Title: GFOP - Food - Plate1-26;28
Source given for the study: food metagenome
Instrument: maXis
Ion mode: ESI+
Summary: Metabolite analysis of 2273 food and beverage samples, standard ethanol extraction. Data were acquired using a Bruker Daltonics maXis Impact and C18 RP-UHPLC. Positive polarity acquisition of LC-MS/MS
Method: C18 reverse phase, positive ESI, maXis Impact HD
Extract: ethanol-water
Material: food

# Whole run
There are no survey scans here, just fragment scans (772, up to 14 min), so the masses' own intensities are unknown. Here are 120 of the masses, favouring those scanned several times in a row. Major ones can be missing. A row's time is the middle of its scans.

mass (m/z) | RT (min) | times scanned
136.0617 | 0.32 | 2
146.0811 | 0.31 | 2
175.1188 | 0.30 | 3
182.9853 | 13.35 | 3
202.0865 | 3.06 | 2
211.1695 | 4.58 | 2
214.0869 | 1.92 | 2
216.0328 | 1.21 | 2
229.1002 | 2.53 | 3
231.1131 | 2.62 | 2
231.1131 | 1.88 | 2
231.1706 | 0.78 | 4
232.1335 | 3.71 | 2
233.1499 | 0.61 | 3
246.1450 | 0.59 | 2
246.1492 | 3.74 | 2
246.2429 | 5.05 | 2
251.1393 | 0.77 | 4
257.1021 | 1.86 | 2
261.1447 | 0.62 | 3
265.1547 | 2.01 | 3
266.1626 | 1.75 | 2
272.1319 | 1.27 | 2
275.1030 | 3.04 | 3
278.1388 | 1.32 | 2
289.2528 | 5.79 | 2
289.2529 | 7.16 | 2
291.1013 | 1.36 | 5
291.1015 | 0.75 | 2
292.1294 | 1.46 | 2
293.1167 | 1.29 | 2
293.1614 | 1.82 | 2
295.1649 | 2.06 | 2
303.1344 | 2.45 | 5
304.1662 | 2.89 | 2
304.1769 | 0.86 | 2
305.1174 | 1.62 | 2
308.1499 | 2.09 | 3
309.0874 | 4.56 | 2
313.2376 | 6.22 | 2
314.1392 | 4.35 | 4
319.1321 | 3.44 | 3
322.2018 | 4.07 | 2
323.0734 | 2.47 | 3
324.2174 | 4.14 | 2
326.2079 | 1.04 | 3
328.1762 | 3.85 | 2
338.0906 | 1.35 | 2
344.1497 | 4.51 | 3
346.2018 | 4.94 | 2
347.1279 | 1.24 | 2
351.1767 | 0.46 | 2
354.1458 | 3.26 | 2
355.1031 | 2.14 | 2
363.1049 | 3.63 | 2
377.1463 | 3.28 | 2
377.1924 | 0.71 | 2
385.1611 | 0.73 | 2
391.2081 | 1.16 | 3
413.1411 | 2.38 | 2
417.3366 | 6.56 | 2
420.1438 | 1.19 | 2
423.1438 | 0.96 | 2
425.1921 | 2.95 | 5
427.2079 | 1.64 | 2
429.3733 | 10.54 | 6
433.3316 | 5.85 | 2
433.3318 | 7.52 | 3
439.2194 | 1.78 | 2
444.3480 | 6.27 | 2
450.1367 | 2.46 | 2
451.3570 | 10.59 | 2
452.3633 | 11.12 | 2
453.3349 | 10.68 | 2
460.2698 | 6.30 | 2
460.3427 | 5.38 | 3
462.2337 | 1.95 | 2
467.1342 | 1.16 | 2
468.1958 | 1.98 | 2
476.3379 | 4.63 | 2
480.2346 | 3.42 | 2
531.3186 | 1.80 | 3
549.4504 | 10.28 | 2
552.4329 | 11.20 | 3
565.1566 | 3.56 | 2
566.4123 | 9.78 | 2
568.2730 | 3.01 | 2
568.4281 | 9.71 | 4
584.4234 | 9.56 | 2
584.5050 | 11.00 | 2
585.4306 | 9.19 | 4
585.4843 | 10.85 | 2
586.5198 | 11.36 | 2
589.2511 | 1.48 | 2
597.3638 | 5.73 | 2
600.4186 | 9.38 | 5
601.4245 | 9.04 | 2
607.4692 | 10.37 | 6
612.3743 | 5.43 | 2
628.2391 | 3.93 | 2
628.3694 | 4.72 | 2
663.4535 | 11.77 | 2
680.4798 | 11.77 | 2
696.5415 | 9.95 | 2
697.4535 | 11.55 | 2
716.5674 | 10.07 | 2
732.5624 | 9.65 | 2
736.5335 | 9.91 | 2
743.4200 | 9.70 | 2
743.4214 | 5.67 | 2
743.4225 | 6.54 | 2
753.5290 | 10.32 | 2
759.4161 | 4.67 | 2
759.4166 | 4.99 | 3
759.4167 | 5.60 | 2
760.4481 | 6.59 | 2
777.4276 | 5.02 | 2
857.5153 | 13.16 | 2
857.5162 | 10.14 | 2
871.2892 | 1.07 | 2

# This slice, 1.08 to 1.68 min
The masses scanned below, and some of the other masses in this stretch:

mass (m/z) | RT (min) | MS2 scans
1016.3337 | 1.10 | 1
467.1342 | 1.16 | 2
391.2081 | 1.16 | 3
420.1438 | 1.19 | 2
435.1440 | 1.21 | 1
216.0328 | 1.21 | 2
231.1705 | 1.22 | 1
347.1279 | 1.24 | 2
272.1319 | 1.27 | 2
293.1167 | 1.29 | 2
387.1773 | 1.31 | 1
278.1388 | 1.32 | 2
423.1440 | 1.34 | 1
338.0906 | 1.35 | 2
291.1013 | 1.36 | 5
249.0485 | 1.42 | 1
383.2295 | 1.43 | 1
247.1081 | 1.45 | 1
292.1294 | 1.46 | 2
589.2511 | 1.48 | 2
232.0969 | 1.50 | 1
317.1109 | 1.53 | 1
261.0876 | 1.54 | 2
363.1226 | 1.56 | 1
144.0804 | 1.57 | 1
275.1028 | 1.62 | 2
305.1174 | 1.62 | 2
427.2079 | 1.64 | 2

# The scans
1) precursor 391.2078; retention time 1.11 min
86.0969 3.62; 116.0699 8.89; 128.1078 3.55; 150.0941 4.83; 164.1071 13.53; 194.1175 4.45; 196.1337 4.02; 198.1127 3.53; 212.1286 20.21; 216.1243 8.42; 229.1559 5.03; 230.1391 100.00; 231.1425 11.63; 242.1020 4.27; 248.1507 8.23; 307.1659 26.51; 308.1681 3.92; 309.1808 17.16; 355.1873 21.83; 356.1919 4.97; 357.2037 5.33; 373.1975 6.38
Peaks explained: 355.1873 C17H27N2O6+, 307.1659 C16H23N2O4+, 230.1391 C11H20NO4+. C17H31N2O8+; most likely C17H30N2O8 as [M+H]+. No structure assigned. Likely class: Carboxylic acids and derivatives.
Ranked candidates for C17H30N2O8 [M+H]+: CC(C)CC(NCC(=O)C(O)C(O)C(O)CO)C(=O)N1CCCC1C(=O)O (in silico), p=17%; CCC(C)C(NCC(=O)C(O)C(O)C(O)CO)C(=O)N1CCCC1C(=O)O (in silico), p=3%; not listed, p=80%

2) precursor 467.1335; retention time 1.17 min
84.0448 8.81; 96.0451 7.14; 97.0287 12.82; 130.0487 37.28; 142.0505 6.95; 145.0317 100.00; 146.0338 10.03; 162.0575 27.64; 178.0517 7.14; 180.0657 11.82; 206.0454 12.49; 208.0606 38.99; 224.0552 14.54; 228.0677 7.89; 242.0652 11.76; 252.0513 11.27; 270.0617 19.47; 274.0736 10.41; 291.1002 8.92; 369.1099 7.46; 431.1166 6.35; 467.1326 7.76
By mass alone: 97.0287 C5H5O2+, 84.0448 C4H6NO+. No formula scored well. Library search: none.

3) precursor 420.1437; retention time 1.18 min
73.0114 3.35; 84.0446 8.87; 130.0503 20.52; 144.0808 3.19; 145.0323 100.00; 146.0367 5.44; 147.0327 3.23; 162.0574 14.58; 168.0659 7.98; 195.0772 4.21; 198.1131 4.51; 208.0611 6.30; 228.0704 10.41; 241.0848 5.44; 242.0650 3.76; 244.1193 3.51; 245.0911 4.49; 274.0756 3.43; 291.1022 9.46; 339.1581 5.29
Assigned product ions: 241.0848 C7H17N2O5S+, 208.0611 C10H10NO4+, 168.0659 C8H10NO3+, 145.0323 C6H9O2S+, 130.0503 C5H8NO3+, 84.0446 C4H6NO+. C16H26N3O8S+; most likely C16H25N3O8S as [M+H]+. No structure assigned.
Ranked candidates for C16H25N3O8S [M+H]+: C=CCSCC(NC(=O)CCC(NC(=O)CCC(N)C(=O)O)C(=O)O)C(=O)O (in silico), p=22%; not listed, p=78%

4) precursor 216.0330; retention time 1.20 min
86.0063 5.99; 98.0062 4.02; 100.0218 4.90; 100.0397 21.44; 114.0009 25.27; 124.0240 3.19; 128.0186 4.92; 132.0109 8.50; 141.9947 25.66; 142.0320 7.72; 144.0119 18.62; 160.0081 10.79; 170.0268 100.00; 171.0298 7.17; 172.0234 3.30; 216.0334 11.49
C8H10NO4S+; most likely C8H9NO4S as [M+H]+. No structure assigned.

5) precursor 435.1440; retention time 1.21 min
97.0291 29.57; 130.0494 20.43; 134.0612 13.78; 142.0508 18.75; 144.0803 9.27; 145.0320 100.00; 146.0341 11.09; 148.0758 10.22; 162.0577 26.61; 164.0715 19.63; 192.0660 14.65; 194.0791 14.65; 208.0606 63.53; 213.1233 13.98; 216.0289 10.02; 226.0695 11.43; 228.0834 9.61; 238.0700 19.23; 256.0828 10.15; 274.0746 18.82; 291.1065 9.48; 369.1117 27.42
By mass alone: 144.0803 C10H10N+, 130.0494 C5H8NO3+. No formula scored well. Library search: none.

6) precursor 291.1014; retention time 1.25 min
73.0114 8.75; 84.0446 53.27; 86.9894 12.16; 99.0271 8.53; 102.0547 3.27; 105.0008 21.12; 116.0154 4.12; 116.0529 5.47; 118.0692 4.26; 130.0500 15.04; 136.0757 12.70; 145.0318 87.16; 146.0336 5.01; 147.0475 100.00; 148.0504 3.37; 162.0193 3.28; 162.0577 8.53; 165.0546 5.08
Fragment formulas: 147.0475 C6H11O2S+, 145.0318 C6H9O2S+, 84.0446 C4H6NO+. C11H19N2O5S+; most likely C11H18N2O5S as [M+H]+. No structure assigned.
Ranked candidates for C11H18N2O5S [M+H]+: CC=CSCC(NC(=O)CCC(N)C(=O)O)C(=O)O, p=50%; not listed, p=50%

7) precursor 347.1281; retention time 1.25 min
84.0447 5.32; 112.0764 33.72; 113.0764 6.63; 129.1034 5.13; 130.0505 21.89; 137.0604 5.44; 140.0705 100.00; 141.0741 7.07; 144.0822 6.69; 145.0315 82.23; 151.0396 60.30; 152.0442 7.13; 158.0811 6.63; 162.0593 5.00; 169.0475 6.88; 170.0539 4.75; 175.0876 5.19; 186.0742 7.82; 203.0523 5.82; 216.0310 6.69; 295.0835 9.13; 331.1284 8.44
Fragment formulas: 145.0315 C6H9O2S+, 140.0705 C7H10NO2+. C14H23N2O6S+; most likely C14H22N2O6S as [M+H]+. No structure assigned.
Ranked candidates for C14H22N2O6S [M+H]+: C=CCSCC(NC(=O)CCC(NC(=O)CC)C(=O)O)C(=O)O (in silico), p=23%; not listed, p=77%

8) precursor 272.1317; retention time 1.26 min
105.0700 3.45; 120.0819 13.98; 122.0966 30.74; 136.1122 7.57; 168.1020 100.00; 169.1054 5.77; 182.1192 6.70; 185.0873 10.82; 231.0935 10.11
Candidate ion formulas, none certain: C13H22NO3S+ 0.85. If right, neutral C13H21NO3S, [M+H]+. Assuming C13H22NO3S+: fragments: 168.1020 C9H14NO2+, 136.1122 C9H14N+, 122.0966 C8H12N+. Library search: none.

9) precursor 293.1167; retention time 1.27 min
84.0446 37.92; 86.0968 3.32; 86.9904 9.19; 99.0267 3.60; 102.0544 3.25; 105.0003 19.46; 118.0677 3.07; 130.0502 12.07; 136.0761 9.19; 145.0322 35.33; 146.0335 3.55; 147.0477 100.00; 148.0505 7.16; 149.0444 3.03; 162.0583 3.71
Assigned product ions: 147.0477 C6H11O2S+, 145.0322 C6H9O2S+, 136.0761 C8H10NO+, 130.0502 C5H8NO3+, 105.0003 C3H5O2S+, 84.0446 C4H6NO+. [M+H]+ of C11H20N2O5S, probably CCCSCC(NC(=O)CCC(N)C(=O)O)C(=O)O.
Ranked candidates for C11H20N2O5S [M+H]+: CCCSCC(NC(=O)CCC(N)C(=O)O)C(=O)O, p=72%; not listed, p=28%

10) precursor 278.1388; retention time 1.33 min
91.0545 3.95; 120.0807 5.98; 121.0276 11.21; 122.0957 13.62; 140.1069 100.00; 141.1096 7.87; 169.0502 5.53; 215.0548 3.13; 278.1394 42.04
Fragments: 140.1069 C8H14NO+, 122.0957 C8H12N+. C15H20NO4+; most likely C15H19NO4 as [M+H]+. No structure assigned.

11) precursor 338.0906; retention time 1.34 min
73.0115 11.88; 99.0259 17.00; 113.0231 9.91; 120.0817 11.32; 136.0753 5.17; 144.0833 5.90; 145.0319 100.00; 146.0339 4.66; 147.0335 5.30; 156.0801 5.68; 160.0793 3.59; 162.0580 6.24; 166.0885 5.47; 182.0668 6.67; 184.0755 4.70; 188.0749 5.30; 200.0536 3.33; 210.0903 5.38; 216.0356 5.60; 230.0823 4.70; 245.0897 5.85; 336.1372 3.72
Fragment formulas: 145.0319 C6H9O2S+, 99.0259 C5H7S+. Ion formula C12H20NO8S+; adduct and structure open.

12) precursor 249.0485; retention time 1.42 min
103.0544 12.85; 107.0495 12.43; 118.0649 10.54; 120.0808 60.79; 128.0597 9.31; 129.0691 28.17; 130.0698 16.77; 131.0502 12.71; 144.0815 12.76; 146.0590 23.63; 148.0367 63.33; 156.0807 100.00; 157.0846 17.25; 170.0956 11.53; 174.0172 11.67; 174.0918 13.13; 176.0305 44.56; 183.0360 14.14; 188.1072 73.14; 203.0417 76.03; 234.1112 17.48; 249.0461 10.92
Precursor loses CH2O2 to 203.0417, C2H5NO2 to 174.0172. Fragments: 183.0360 C8H5F2N2O+, 148.0367 C6H5F3N+, 131.0502 C6H8FO2+, 118.0649 C8H8N+, 103.0544 C8H7+. Best ion formula, uncertain: C9H8F3N2O3+. Much of the strong signal is not assigned to this ion.

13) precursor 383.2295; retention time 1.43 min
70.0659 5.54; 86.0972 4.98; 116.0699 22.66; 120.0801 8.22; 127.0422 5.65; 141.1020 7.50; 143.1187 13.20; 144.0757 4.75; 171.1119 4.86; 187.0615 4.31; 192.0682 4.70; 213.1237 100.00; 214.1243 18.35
Fragments: 213.1237 C10H17N2O3+, 116.0699 C5H10NO2+. C18H31N4O5+; most likely C18H30N4O5 as [M+H]+. No structure assigned. Likely class: Polypeptides.
Ranked candidates for C18H30N4O5 [M+H]+: CCC(C)C(NC(=O)CN)C(=O)N1CCCC1C(=O)N1CCCC1C(=O)O (in silico), p=9%; CC(C)CC(NC(=O)CN)C(=O)N1CCCC1C(=O)N1CCCC1C(=O)O (in silico), p=8%; Ala-Val-Pro-Pro, CC(N)C(=O)NC(C(=O)N1CCCC1C(=O)N1CCCC1C(=O)O)C(C)C, p=3%; not listed, p=80%

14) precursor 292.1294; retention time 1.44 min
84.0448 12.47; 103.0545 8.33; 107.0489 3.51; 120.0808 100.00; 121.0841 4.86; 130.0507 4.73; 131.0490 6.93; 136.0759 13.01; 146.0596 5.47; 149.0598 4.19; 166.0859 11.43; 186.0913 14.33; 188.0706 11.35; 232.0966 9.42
Ion formula C14H18N3O4+; adduct and structure open. A better scan would help confirm this.

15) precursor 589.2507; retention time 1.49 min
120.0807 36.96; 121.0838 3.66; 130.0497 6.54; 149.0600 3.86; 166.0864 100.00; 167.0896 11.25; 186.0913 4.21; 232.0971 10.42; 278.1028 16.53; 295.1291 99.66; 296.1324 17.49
Fragments: 295.1291 C14H19N2O5+, 278.1028 C14H16NO5+, 232.0971 C13H14NO3+, 166.0864 C9H12NO2+, 130.0497 C5H8NO3+, 120.0807 C8H10N+. Ion formula C28H37N4O10+; adduct and structure open. Likely class: Carboxylic acids and derivatives.

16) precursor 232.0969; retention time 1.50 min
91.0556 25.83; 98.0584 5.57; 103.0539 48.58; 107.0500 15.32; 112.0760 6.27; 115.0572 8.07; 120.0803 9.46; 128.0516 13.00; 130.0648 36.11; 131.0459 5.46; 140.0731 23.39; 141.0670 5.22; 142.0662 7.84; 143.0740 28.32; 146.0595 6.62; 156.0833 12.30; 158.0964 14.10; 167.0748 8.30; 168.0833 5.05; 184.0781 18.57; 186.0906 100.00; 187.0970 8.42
Precursor loses CH2O2 to 186.0906, C2H2O3 to 158.0964, C5H7NO3 to 103.0539. Best ion formula, uncertain: C13H14NO3+. Another ion of the same compound would help confirm this.

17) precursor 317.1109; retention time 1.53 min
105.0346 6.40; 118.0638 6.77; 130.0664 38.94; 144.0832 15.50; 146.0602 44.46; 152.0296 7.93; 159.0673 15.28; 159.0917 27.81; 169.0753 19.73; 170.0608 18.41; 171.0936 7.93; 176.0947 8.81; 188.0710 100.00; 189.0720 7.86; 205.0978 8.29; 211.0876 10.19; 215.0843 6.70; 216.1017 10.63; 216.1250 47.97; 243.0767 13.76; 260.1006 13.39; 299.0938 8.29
[M+Na]+ of C14H18N2O5; best candidate, uncertain: Glutamylphenylalanine, NC(CCC(=O)NC(Cc1ccccc1)C(=O)O)C(=O)O. Another ion of the same compound would help confirm this.

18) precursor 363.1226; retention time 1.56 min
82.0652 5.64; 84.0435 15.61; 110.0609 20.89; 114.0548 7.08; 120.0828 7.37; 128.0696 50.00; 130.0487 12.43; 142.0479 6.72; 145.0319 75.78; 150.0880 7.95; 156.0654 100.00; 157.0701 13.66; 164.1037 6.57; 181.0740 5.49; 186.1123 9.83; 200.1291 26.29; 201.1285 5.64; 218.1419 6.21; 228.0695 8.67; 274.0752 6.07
By mass alone: 156.0654 C7H10NO3+, 114.0548 C5H8NO2+, 82.0652 C5H8N+. No formula scored well. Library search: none.

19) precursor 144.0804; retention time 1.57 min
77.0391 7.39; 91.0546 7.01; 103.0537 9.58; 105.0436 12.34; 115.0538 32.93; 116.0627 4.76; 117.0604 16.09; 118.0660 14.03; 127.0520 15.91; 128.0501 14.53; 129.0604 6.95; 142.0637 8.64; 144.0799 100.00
Fragments: 128.0501 C9H6N+, 118.0660 C8H8N+, 115.0538 C9H7+. Ion formula C10H10N+; adduct and structure open.

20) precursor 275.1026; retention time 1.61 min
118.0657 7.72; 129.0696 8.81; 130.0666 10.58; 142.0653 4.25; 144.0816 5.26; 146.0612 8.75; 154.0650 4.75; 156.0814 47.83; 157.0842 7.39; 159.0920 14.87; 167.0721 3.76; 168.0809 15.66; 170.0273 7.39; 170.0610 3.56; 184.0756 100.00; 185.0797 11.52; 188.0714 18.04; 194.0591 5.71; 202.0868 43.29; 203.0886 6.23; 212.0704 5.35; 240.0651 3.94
By mass alone: 159.0920 C10H11N2+, 129.0696 C10H9+. No formula scored well. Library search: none.

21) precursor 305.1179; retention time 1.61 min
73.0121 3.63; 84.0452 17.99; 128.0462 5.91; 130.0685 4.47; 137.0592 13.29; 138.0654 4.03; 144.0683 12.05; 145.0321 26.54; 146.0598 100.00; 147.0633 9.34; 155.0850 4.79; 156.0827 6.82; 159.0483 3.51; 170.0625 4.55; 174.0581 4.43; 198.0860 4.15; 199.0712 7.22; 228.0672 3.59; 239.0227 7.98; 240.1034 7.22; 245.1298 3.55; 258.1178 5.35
Best ion formula, uncertain: C12H21N2O5S+. A better scan would help confirm this.
Ranked candidates for C12H20N2O5S [M+H]+: C=CCSCC(NC(=O)CCC(N)C(=O)OC)C(=O)O (in silico), p=7%; C=CCSCC(NC(=O)CCCC(N)C(=O)O)C(=O)O (in silico), p=3%; not listed, p=90%

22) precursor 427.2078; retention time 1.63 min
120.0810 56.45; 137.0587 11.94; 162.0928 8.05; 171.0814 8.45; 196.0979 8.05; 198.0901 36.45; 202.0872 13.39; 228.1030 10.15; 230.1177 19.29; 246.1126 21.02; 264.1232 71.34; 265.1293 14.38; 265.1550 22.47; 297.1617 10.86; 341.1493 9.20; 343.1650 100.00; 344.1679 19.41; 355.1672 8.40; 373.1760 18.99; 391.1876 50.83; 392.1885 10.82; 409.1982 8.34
C20H31N2O8+; most likely C20H30N2O8 as [M+H]+. No structure assigned.
Ranked candidates for C20H30N2O8 [M+H]+: CC(C)C(NC(=O)C(Cc1ccccc1)NCC(=O)C(O)C(O)C(O)CO)C(=O)O (in silico), p=13%; not listed, p=87%

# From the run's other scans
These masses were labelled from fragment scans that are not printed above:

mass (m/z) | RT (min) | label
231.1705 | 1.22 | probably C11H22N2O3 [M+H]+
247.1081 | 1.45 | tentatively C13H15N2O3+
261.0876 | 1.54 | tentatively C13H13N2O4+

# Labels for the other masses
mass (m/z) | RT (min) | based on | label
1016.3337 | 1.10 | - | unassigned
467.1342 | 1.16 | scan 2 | unassigned
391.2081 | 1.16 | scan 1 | probably C17H30N2O8 [M+H]+
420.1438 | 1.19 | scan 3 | probably C16H25N3O8S [M+H]+
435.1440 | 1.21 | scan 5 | unassigned
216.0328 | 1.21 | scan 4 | probably C8H9NO4S [M+H]+
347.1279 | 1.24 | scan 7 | probably C14H22N2O6S [M+H]+
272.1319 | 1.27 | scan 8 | unassigned
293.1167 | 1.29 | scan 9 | likely CCCSCC(NC(=O)CCC(N)C(=O)O)C(=O)O, C11H20N2O5S [M+H]+
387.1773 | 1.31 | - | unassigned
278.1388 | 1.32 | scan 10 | probably C15H19NO4 [M+H]+
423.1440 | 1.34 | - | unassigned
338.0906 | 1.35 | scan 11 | C12H20NO8S+
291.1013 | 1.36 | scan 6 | probably C11H18N2O5S [M+H]+
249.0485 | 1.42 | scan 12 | tentatively C9H8F3N2O3+ (the spectrum may be mixed)
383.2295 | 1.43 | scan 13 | probably C18H30N4O5 [M+H]+
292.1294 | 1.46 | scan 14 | probably C14H18N3O4+
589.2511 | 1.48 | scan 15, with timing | probably [2M+H]+ of the molecule that gives 317.1109 (tentatively Glutamylphenylalanine)
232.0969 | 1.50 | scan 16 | tentatively C13H14NO3+
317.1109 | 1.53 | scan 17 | tentatively Glutamylphenylalanine, C14H18N2O5 [M+Na]+
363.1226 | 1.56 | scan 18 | unassigned
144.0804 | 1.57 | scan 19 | C10H10N+
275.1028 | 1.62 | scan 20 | unassigned
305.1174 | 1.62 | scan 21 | tentatively C12H21N2O5S+
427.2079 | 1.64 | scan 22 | probably C20H30N2O8 [M+H]+

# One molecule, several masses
- At 1.53 min, 2 masses probably come from one molecule, tentatively Glutamylphenylalanine (C14H18N2O5): 317.1109 [M+Na]+ and 589.2511 [2M+H]+.